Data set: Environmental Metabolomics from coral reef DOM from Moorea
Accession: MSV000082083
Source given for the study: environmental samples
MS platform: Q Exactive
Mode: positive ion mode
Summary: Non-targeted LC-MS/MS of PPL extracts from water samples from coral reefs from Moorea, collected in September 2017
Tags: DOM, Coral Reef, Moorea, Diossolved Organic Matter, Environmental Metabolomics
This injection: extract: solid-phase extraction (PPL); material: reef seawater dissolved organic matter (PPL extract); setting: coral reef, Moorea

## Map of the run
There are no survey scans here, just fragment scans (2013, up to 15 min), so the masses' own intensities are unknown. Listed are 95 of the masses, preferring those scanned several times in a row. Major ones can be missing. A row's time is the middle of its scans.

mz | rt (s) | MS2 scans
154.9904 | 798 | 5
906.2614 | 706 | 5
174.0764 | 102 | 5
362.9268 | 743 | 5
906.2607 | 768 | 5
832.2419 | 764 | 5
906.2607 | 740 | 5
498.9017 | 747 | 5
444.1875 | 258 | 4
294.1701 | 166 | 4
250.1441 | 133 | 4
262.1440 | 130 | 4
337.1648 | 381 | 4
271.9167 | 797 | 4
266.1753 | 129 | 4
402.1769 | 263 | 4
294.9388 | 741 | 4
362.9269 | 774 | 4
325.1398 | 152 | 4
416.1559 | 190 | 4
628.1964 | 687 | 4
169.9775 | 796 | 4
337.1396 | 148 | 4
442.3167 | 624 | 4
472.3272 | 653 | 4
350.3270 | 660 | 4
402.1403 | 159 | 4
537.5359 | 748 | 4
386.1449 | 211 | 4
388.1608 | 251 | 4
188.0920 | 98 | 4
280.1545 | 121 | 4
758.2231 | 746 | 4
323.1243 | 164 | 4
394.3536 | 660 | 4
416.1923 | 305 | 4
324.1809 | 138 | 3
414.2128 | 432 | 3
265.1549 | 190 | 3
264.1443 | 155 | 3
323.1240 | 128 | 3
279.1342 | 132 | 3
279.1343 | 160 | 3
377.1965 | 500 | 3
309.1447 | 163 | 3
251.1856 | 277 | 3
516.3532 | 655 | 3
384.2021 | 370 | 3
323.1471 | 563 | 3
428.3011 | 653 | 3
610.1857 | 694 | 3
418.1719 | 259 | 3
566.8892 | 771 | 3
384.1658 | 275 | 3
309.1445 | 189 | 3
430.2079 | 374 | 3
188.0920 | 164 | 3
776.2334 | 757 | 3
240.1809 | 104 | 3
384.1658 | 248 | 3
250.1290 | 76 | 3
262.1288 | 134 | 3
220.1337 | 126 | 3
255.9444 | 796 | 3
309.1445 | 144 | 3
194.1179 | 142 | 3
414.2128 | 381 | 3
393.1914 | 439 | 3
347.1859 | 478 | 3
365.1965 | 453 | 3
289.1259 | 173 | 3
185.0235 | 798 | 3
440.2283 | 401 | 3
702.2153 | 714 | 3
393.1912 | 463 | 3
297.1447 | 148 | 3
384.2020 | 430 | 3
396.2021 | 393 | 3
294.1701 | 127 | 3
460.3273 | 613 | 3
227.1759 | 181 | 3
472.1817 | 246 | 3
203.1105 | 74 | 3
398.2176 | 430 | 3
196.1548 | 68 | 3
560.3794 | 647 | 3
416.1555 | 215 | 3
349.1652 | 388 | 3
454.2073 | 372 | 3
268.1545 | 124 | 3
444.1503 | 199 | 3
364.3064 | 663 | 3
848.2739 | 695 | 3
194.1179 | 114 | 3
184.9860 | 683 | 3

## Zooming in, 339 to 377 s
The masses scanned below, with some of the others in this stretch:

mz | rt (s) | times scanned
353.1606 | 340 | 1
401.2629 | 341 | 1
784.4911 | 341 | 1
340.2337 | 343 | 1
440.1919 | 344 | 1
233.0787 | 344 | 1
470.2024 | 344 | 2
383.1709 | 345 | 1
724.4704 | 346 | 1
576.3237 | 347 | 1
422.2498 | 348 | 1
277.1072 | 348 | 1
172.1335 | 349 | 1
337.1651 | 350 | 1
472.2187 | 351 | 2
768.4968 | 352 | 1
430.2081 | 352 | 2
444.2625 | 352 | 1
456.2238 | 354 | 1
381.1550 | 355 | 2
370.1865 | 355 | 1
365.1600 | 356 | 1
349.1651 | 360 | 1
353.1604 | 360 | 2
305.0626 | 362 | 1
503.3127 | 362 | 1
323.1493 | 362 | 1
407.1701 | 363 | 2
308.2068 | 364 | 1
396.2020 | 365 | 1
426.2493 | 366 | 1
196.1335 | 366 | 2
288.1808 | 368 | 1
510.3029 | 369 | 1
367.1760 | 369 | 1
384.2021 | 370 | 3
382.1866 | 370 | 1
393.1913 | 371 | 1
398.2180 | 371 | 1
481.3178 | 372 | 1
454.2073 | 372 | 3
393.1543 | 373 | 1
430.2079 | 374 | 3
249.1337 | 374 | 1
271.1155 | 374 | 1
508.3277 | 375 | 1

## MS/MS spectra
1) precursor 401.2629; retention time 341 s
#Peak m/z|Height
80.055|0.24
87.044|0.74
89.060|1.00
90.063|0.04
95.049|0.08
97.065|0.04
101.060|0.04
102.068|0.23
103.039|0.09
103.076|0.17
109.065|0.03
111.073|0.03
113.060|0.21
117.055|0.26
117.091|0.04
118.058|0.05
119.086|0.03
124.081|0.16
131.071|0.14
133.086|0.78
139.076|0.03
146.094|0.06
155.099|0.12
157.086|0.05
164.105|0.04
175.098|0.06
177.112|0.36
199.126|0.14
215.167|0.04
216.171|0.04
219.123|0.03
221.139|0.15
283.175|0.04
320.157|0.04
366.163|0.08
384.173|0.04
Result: Low-mass fragments fit 133.086 C6H13O3+, 131.071 C6H11O3+, 117.055 C5H9O3+, 113.060 C6H9O2+, 103.076 C5H11O2+, 103.039 C4H7O3+, 95.049 C6H7O+, 89.060 C4H9O2+, 87.044 C4H7O2+. No formula scored well. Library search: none.

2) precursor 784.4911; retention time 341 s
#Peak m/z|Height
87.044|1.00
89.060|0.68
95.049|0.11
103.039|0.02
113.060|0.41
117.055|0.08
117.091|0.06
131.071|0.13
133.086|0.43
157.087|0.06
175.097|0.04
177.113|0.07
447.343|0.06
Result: [M+NH4]+ of C34H70O18; best candidate, uncertain: HO-PEG17-OH, OCCOCCOCCOCCOCCOCCOCCOCCOCCOCCOCCOCCOCCOCCOCCOCCOCCO. Confidence 0.58.
Peaks: 177.113 C8H17O4+; 175.097 C8H15O4+; 157.087 C8H13O3+; 133.086 C6H13O3+; 131.071 C6H11O3+; 117.091 C6H13O2+; 117.055 C5H9O3+; 113.060 C6H9O2+; 95.049 C6H7O+; 89.060 C4H9O2+; 87.044 C4H7O2+
Structure candidates for C34H70O18 [M+NH4]+, most likely first: HO-PEG17-OH, OCCOCCOCCOCCOCCOCCOCCOCCOCCOCCOCCOCCOCCOCCOCCOCCOCCO: 58%; other: 42%

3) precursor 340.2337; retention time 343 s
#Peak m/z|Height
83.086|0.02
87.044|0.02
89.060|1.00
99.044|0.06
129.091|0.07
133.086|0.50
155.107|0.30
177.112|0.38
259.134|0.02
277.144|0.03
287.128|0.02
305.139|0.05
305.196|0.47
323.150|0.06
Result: Likely formula C15H30O7 ([M+NH4]+, ion C15H34NO7+). Confidence 0.98.
Peaks: 305.196 C15H29O6+ loss of H2O + NH3; 177.112 C8H17O4+; 155.107 C9H15O2+; 133.086 C6H13O3+; 129.091 C7H13O2+; 99.044 C5H7O2+; 89.060 C4H9O2+

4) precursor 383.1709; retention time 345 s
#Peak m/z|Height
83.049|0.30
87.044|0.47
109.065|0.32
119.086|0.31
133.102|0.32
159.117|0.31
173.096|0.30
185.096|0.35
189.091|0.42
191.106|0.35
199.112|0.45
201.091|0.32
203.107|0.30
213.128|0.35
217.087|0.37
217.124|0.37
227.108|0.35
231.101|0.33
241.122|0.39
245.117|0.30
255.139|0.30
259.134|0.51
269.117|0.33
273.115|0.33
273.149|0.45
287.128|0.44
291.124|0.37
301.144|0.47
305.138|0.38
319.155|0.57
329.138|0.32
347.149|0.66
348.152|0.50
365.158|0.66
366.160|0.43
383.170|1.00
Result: Likely formula C19H26O8 ([M+H]+, ion C19H27O8+). Confidence 0.95.
Peaks: 383.170 C19H27O8+ precursor; 347.149 C19H23O6+ loss of 2 H2O; 329.138 C19H21O5+ loss of 3 H2O; 319.155 C18H23O5+ loss of CH2O2 + H2O; 305.138 C17H21O5+ loss of C2H6O3; 301.144 C18H21O4+; 291.124 C16H19O5+ loss of C3H8O3; 287.128 C17H19O4+; 273.149 C17H21O3+; 269.117 C17H17O3+; 259.134 C16H19O3+; 255.139 C17H19O2+; 245.117 C15H17O3+; 241.122 C16H17O2+; 231.101 C14H15O3+; 217.087 C13H13O3+; 213.128 C15H17O+; 203.107 C13H15O2+; 201.091 C13H13O2+; 199.112 C14H15O+; 191.106 C12H15O2+; 189.091 C12H13O2+; 185.096 C13H13O+; 173.096 C12H13O+; 159.117 C12H15+; 133.102 C10H13+; 119.086 C9H11+; 109.065 C7H9O+; 87.044 C4H7O2+; 83.049 C5H7O+

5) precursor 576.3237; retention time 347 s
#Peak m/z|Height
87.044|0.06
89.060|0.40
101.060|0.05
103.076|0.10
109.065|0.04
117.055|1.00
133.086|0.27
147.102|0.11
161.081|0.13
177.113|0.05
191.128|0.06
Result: Likely formula C24H46O14 ([M+NH4]+, ion C24H50NO14+). Confidence 0.98.
Peaks: 191.128 C9H19O4+; 177.113 C8H17O4+; 161.081 C7H13O4+; 147.102 C7H15O3+; 133.086 C6H13O3+; 117.055 C5H9O3+; 109.065 C7H9O+; 103.076 C5H11O2+; 101.060 C5H9O2+; 89.060 C4H9O2+; 87.044 C4H7O2+
Structure candidates for C24H46O14 [M+NH4]+, most likely first: O=C(O)CCOCCOCCOCCOCCOCCOCCOCCOCCOCCOCCC(=O)O: 24%; COC(=O)COCCOCCOCCOCCOCCOCCOCCOCCOCCOCC(=O)OC: 22%; other: 54%

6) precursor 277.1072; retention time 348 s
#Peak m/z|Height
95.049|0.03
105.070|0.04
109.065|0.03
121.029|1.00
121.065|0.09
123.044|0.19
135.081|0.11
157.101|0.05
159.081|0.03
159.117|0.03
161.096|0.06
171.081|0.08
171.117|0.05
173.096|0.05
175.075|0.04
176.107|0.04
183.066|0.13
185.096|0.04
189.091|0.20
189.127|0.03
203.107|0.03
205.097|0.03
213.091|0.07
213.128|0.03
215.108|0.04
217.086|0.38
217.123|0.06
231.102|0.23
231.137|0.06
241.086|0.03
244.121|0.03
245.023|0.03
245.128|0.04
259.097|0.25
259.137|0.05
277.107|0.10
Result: The ion is C15H17O5+. Confidence 1.00.
Peaks: 277.107 C15H17O5+ precursor; 259.097 C15H15O4+ loss of H2O; 231.102 C14H15O3+ loss of CH2O2; 217.086 C13H13O3+ loss of C2H4O2; 213.091 C14H13O2+ loss of CH2O2 + H2O; 189.091 C12H13O2+ loss of C3H4O3; 183.066 C9H11O4+ loss of C6H6O; 173.096 C12H13O+; 171.117 C13H15+; 171.081 C12H11O+; 161.096 C11H13O+; 157.101 C12H13+; 135.081 C9H11O+; 123.044 C7H7O2+; 121.065 C8H9O+; 121.029 C7H5O2+

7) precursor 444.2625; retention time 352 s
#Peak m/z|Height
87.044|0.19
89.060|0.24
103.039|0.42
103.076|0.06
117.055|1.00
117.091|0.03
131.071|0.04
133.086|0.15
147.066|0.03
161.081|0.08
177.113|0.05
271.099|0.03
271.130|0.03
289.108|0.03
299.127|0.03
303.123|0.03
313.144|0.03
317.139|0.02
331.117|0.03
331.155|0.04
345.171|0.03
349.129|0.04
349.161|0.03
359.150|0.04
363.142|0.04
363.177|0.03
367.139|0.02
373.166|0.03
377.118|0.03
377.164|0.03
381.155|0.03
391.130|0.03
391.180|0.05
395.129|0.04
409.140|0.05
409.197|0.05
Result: Low-mass fragments fit 161.081 C7H13O4+, 133.086 C6H13O3+, 117.055 C5H9O3+, 103.076 C5H11O2+, 103.039 C4H7O3+, 89.060 C4H9O2+, 87.044 C4H7O2+. No formula scored well. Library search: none.

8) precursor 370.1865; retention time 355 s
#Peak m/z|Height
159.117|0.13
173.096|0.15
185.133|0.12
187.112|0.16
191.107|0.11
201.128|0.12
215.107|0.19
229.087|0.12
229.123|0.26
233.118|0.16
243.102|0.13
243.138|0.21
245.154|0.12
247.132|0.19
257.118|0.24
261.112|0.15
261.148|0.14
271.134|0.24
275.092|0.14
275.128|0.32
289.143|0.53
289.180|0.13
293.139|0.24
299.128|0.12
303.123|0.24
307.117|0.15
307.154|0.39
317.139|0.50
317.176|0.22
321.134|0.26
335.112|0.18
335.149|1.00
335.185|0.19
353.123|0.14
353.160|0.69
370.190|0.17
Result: Likely formula C18H24O7 ([M+NH4]+, ion C18H28NO7+). Confidence 0.95.
Peaks: 370.190 C18H28NO7+ precursor; 353.160 C18H25O7+ loss of NH3; 335.149 C18H23O6+ loss of H2O + NH3; 321.134 C17H21O6+; 317.139 C18H21O5+ loss of 2 H2O + NH3; 307.154 C17H23O5+ loss of CH5NO2; 307.117 C16H19O6+; 303.123 C17H19O5+; 299.128 C18H19O4+; 293.139 C16H21O5+ loss of C2H7NO2; 289.143 C17H21O4+; 275.128 C16H19O4+; 275.092 C15H15O5+; 271.134 C17H19O3+; 261.148 C16H21O3+; 261.112 C15H17O4+; 257.118 C16H17O3+; 245.154 C16H21O2+; 243.138 C16H19O2+; 243.102 C15H15O3+; 233.118 C14H17O3+; 229.123 C15H17O2+; 201.128 C14H17O+; 191.107 C12H15O2+; 187.112 C13H15O+; 185.133 C14H17+; 173.096 C12H13O+; 159.117 C12H15+

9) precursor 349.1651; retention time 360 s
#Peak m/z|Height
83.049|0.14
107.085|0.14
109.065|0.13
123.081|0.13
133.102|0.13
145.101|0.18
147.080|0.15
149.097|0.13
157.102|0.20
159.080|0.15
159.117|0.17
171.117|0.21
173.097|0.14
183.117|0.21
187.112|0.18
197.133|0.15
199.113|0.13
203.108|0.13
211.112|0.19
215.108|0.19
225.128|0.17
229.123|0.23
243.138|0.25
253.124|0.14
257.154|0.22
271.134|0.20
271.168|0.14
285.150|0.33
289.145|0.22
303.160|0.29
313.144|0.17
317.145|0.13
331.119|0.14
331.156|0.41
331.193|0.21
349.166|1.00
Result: Likely formula C19H24O6 ([M+H]+, ion C19H25O6+). Confidence 0.87.
Peaks: 349.166 C19H25O6+ precursor; 313.144 C19H21O4+ loss of 2 H2O; 303.160 C18H23O4+ loss of CH2O2; 285.150 C18H21O3+ loss of CH2O2 + H2O; 271.134 C17H19O3+ loss of C2H6O3; 257.154 C17H21O2+ loss of C2H4O4; 243.138 C16H19O2+; 229.123 C15H17O2+; 225.128 C16H17O+; 215.108 C14H15O2+; 211.112 C15H15O+; 203.108 C13H15O2+; 199.113 C14H15O+; 197.133 C15H17+; 187.112 C13H15O+; 183.117 C14H15+; 173.097 C12H13O+; 171.117 C13H15+; 159.117 C12H15+; 159.080 C11H11O+; 157.102 C12H13+; 149.097 C10H13O+; 147.080 C10H11O+; 145.101 C11H13+; 133.102 C10H13+; 123.081 C8H11O+; 109.065 C7H9O+; 107.085 C8H11+; 83.049 C5H7O+

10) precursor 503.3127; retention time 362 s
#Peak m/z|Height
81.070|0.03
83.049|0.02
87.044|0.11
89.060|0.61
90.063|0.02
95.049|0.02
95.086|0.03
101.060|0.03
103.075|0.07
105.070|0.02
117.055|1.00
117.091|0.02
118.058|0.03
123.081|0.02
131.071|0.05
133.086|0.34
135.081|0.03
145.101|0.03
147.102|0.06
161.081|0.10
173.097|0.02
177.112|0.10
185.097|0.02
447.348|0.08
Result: Low-mass fragments fit 161.081 C7H13O4+, 147.102 C7H15O3+, 133.086 C6H13O3+, 131.071 C6H11O3+, 117.055 C5H9O3+, 103.075 C5H11O2+, 89.060 C4H9O2+, 87.044 C4H7O2+. No formula scored well. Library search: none.

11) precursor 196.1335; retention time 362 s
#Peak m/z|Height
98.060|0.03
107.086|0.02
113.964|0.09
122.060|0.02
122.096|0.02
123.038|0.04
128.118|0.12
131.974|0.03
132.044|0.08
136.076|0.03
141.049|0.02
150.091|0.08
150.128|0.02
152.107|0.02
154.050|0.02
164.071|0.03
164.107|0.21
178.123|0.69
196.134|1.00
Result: The ion is C11H18NO2+. Confidence 1.00.
Peaks: 196.134 C11H18NO2+ precursor; 178.123 C11H16NO+ loss of H2O; 164.107 C10H14NO+ loss of CH4O; 150.091 C9H12NO+ loss of C2H6O; 136.076 C8H10NO+ loss of C3H8O; 98.060 C5H8NO+ loss of C6H10O

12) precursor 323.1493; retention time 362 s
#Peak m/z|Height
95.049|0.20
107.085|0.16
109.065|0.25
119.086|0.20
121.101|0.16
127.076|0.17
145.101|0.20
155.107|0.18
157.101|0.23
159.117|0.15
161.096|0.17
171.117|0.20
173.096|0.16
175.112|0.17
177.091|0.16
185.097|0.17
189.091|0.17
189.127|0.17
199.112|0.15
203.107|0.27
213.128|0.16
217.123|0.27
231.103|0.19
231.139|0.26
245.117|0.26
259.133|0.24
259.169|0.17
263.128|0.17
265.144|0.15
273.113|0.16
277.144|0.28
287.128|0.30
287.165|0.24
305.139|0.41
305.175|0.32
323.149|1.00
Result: The ion is C17H23O6+. Confidence 0.99.
Peaks: 323.149 C17H23O6+ precursor; 305.139 C17H21O5+ loss of H2O; 287.128 C17H19O4+ loss of 2 H2O; 277.144 C16H21O4+ loss of CH2O2; 273.113 C16H17O4+; 265.144 C15H21O4+ loss of C2H2O2; 263.128 C15H19O4+ loss of C2H4O2; 259.133 C16H19O3+ loss of CH2O2 + H2O; 245.117 C15H17O3+ loss of C2H6O3; 231.139 C15H19O2+ loss of C2H4O4; 231.103 C14H15O3+ loss of C3H8O3; 217.123 C14H17O2+; 213.128 C15H17O+; 203.107 C13H15O2+; 199.112 C14H15O+; 189.127 C13H17O+; 189.091 C12H13O2+; 185.097 C13H13O+; 177.091 C11H13O2+; 175.112 C12H15O+; 173.096 C12H13O+; 171.117 C13H15+; 161.096 C11H13O+; 159.117 C12H15+; 157.101 C12H13+; 155.107 C9H15O2+; 145.101 C11H13+; 127.076 C7H11O2+; 121.101 C9H13+; 119.086 C9H11+; 109.065 C7H9O+; 107.085 C8H11+; 95.049 C6H7O+

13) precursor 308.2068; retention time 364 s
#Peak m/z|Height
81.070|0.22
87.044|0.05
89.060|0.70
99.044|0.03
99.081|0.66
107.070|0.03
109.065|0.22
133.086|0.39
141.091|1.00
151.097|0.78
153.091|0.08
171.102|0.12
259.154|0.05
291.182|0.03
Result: Likely formula C14H26O6 ([M+NH4]+, ion C14H30NO6+). Confidence 0.96.
Peaks: 259.154 C13H23O5+; 153.091 C9H13O2+; 151.097 C6H15O4+; 141.091 C8H13O2+; 133.086 C6H13O3+; 109.065 C7H9O+; 99.081 C6H11O+; 89.060 C4H9O2+; 87.044 C4H7O2+; 81.070 C6H9+

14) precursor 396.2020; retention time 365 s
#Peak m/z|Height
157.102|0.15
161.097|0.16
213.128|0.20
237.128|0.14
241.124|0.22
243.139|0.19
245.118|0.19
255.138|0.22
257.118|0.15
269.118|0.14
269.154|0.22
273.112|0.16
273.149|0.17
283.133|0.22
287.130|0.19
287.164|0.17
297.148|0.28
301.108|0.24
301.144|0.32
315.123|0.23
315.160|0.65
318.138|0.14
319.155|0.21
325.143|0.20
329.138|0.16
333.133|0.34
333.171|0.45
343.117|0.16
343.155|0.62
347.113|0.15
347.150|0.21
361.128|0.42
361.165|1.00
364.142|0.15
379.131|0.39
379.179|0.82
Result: Likely formula C20H26O7 ([M+NH4]+, ion C20H30NO7+). Confidence 0.95.
Peaks: 361.165 C20H25O6+ loss of H2O + NH3; 347.150 C19H23O6+; 343.155 C20H23O5+ loss of 2 H2O + NH3; 333.171 C19H25O5+ loss of CH5NO2; 333.133 C18H21O6+; 329.138 C19H21O5+; 325.143 C20H21O4+; 319.155 C18H23O5+ loss of C2H7NO2; 315.160 C19H23O4+; 315.123 C18H19O5+; 301.144 C18H21O4+; 301.108 C17H17O5+; 297.148 C19H21O3+; 287.164 C18H23O3+; 283.133 C18H19O3+; 273.149 C17H21O3+; 269.154 C18H21O2+; 269.118 C17H17O3+; 255.138 C17H19O2+; 245.118 C15H17O3+; 243.139 C16H19O2+; 237.128 C17H17O+; 213.128 C15H17O+; 161.097 C11H13O+; 157.102 C12H13+

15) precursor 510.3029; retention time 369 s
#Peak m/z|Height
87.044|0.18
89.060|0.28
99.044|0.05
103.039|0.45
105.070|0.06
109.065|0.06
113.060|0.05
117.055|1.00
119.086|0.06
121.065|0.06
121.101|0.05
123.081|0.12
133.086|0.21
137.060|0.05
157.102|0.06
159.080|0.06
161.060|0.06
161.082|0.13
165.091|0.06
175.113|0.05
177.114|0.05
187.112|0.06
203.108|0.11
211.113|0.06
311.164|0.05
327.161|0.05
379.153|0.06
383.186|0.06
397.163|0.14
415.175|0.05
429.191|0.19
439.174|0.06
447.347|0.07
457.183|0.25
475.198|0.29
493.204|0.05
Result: Low-mass fragments fit 137.060 C8H9O2+, 133.086 C6H13O3+, 123.081 C8H11O+, 121.101 C9H13+, 121.065 C8H9O+, 119.086 C9H11+, 117.055 C5H9O3+, 113.060 C6H9O2+, 109.065 C7H9O+, 105.070 C8H9+, 103.039 C4H7O3+, 99.044 C5H7O2+, 89.060 C4H9O2+, 87.044 C4H7O2+. No formula scored well. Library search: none.

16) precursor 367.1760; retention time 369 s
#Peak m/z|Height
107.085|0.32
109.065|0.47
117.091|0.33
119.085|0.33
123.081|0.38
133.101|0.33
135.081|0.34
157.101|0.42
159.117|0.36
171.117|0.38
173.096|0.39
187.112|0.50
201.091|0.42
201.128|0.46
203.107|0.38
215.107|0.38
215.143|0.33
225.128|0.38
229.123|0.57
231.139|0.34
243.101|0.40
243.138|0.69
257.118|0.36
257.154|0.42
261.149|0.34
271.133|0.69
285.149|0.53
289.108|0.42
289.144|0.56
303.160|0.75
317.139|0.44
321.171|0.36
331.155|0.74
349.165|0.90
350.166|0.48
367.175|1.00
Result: The ion is C19H27O7+. Confidence 1.00.
Peaks: 367.175 C19H27O7+ precursor; 349.165 C19H25O6+ loss of H2O; 331.155 C19H23O5+ loss of 2 H2O; 321.171 C18H25O5+ loss of CH2O2; 317.139 C18H21O5+; 303.160 C18H23O4+ loss of CH2O2 + H2O; 289.144 C17H21O4+ loss of C2H6O3; 289.108 C16H17O5+; 285.149 C18H21O3+; 271.133 C17H19O3+; 261.149 C16H21O3+; 257.154 C17H21O2+; 257.118 C16H17O3+; 243.138 C16H19O2+; 231.139 C15H19O2+; 229.123 C15H17O2+; 225.128 C16H17O+; 215.143 C15H19O+; 215.107 C14H15O2+; 203.107 C13H15O2+; 201.128 C14H17O+; 201.091 C13H13O2+; 187.112 C13H15O+; 173.096 C12H13O+; 171.117 C13H15+; 159.117 C12H15+; 157.101 C12H13+; 135.081 C9H11O+; 133.101 C10H13+; 123.081 C8H11O+; 119.085 C9H11+; 117.091 C6H13O2+; 109.065 C7H9O+; 107.085 C8H11+

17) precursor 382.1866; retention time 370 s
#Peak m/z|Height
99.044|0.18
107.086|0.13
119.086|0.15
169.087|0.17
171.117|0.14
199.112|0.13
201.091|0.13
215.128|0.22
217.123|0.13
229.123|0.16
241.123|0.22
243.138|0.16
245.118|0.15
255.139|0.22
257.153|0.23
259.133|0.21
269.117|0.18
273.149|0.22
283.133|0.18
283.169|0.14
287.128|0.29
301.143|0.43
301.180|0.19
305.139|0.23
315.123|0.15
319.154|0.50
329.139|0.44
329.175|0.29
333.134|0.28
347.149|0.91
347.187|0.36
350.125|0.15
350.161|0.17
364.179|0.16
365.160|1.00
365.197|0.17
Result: The ion is C19H28NO7+. Confidence 0.99.
Peaks: 365.160 C19H25O7+ loss of NH3; 350.161 C18H24NO6+ loss of CH4O; 347.149 C19H23O6+ loss of H2O + NH3; 333.134 C18H21O6+; 329.139 C19H21O5+ loss of 2 H2O + NH3; 319.154 C18H23O5+ loss of CH5NO2; 315.123 C18H19O5+; 305.139 C17H21O5+ loss of C2H7NO2; 301.143 C18H21O4+; 287.128 C17H19O4+; 283.133 C18H19O3+; 273.149 C17H21O3+; 269.117 C17H17O3+; 259.133 C16H19O3+; 257.153 C17H21O2+; 255.139 C17H19O2+; 245.118 C15H17O3+; 243.138 C16H19O2+; 241.123 C16H17O2+; 229.123 C15H17O2+; 217.123 C14H17O2+; 215.128 C11H19O4+; 201.091 C13H13O2+; 199.112 C14H15O+; 171.117 C13H15+; 169.087 C9H13O3+; 119.086 C9H11+; 107.086 C8H11+; 99.044 C5H7O2+

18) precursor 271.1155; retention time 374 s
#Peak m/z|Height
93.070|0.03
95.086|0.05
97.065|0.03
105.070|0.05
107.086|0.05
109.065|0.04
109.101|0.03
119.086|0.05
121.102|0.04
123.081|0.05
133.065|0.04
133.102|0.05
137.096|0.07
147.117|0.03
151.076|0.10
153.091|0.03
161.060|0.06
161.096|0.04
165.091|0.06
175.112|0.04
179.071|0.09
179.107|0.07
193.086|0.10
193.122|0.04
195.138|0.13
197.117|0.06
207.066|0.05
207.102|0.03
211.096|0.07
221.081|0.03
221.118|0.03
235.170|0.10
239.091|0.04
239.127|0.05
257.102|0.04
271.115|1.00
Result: Ion formula probably C11H20NaO6+. Another ion of the same compound would help confirm this. Confidence 0.79.
Peaks: 271.115 C11H20NaO6+ precursor; 211.096 C11H15O4+; 197.117 C11H17O3+; 193.086 C11H13O3+; 179.107 C11H15O2+; 179.071 C10H11O3+; 165.091 C10H13O2+; 161.060 C10H9O2+; 153.091 C9H13O2+; 151.076 C9H11O2+; 137.096 C9H13O+; 133.102 C10H13+; 133.065 C9H9O+; 123.081 C8H11O+; 121.102 C9H13+; 119.086 C9H11+; 109.101 C8H13+; 109.065 C7H9O+; 107.086 C8H11+; 105.070 C8H9+; 97.065 C6H9O+; 95.086 C7H11+; 93.070 C7H9+

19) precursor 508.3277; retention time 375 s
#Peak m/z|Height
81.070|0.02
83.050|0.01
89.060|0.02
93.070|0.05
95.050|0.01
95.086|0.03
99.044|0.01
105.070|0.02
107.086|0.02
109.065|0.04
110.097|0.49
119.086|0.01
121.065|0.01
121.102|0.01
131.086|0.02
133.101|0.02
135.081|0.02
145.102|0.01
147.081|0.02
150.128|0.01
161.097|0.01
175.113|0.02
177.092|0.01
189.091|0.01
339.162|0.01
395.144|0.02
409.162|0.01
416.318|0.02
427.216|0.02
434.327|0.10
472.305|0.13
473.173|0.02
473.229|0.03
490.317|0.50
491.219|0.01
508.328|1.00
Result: The ion is C28H46NO7+. Confidence 1.00.
Peaks: 508.328 C28H46NO7+ precursor; 490.317 C28H44NO6+ loss of H2O; 472.305 C28H42NO5+ loss of 2 H2O; 434.327 C26H44NO4+ loss of C2H2O3; 110.097 C7H12N+; 109.065 C7H9O+; 95.086 C7H11+; 93.070 C7H9+

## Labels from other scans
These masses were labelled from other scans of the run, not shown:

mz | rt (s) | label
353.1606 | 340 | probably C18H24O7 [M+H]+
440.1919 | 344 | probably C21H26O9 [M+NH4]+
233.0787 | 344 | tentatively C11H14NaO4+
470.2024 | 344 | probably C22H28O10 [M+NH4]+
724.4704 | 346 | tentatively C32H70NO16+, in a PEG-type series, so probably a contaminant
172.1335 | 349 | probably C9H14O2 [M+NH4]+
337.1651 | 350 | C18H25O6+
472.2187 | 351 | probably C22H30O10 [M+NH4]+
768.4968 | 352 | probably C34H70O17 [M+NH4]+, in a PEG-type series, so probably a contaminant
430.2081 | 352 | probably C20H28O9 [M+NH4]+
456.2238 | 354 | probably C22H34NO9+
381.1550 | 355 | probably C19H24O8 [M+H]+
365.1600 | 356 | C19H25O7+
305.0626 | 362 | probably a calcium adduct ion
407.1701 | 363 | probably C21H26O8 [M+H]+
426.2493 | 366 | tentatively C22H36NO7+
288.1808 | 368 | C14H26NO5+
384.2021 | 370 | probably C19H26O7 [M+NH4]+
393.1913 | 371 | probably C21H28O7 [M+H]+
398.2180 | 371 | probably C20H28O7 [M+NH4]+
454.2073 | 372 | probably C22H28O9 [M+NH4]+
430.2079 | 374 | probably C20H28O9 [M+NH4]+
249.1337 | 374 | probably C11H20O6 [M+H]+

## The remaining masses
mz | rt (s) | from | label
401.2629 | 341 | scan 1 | unknown
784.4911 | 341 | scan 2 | tentatively HO-PEG17-OH, C34H70O18 [M+NH4]+, usually a lab contaminant
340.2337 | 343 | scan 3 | probably C15H30O7 [M+NH4]+
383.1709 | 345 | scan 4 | probably C19H26O8 [M+H]+
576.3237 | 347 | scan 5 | probably C24H46O14 [M+NH4]+
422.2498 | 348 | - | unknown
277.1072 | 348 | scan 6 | C15H17O5+
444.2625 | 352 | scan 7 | unknown
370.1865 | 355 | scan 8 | probably C18H24O7 [M+NH4]+
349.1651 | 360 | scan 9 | probably C19H24O6 [M+H]+
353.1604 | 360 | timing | probably [M+H]+ of the molecule that gives 370.1865 (C18H24O7)
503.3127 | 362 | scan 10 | unknown
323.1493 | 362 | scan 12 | C17H23O6+
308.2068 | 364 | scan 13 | probably C14H26O6 [M+NH4]+
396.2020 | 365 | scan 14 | probably C20H26O7 [M+NH4]+
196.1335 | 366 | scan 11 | C11H18NO2+
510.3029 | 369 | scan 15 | unknown
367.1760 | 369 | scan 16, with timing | probably [M+H]+ of the molecule that gives 384.2021 (C19H26O7)
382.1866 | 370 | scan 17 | C19H28NO7+
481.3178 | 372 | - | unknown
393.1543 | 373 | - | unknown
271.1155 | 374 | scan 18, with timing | probably [M+Na]+ of the molecule that gives 249.1337 (C11H20O6)
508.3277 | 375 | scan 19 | C28H46NO7+

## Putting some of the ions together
- At 355 s, 2 masses probably come from one molecule, C18H24O7: 370.1865 [M+NH4]+ and 353.1604 [M+H]+.
- At 370 s, 2 masses probably come from one molecule, C19H26O7: 384.2021 [M+NH4]+ and 367.1760 [M+H]+.
- At 374 s, 2 masses probably come from one molecule, C11H20O6: 249.1337 [M+H]+ and 271.1155 [M+Na]+.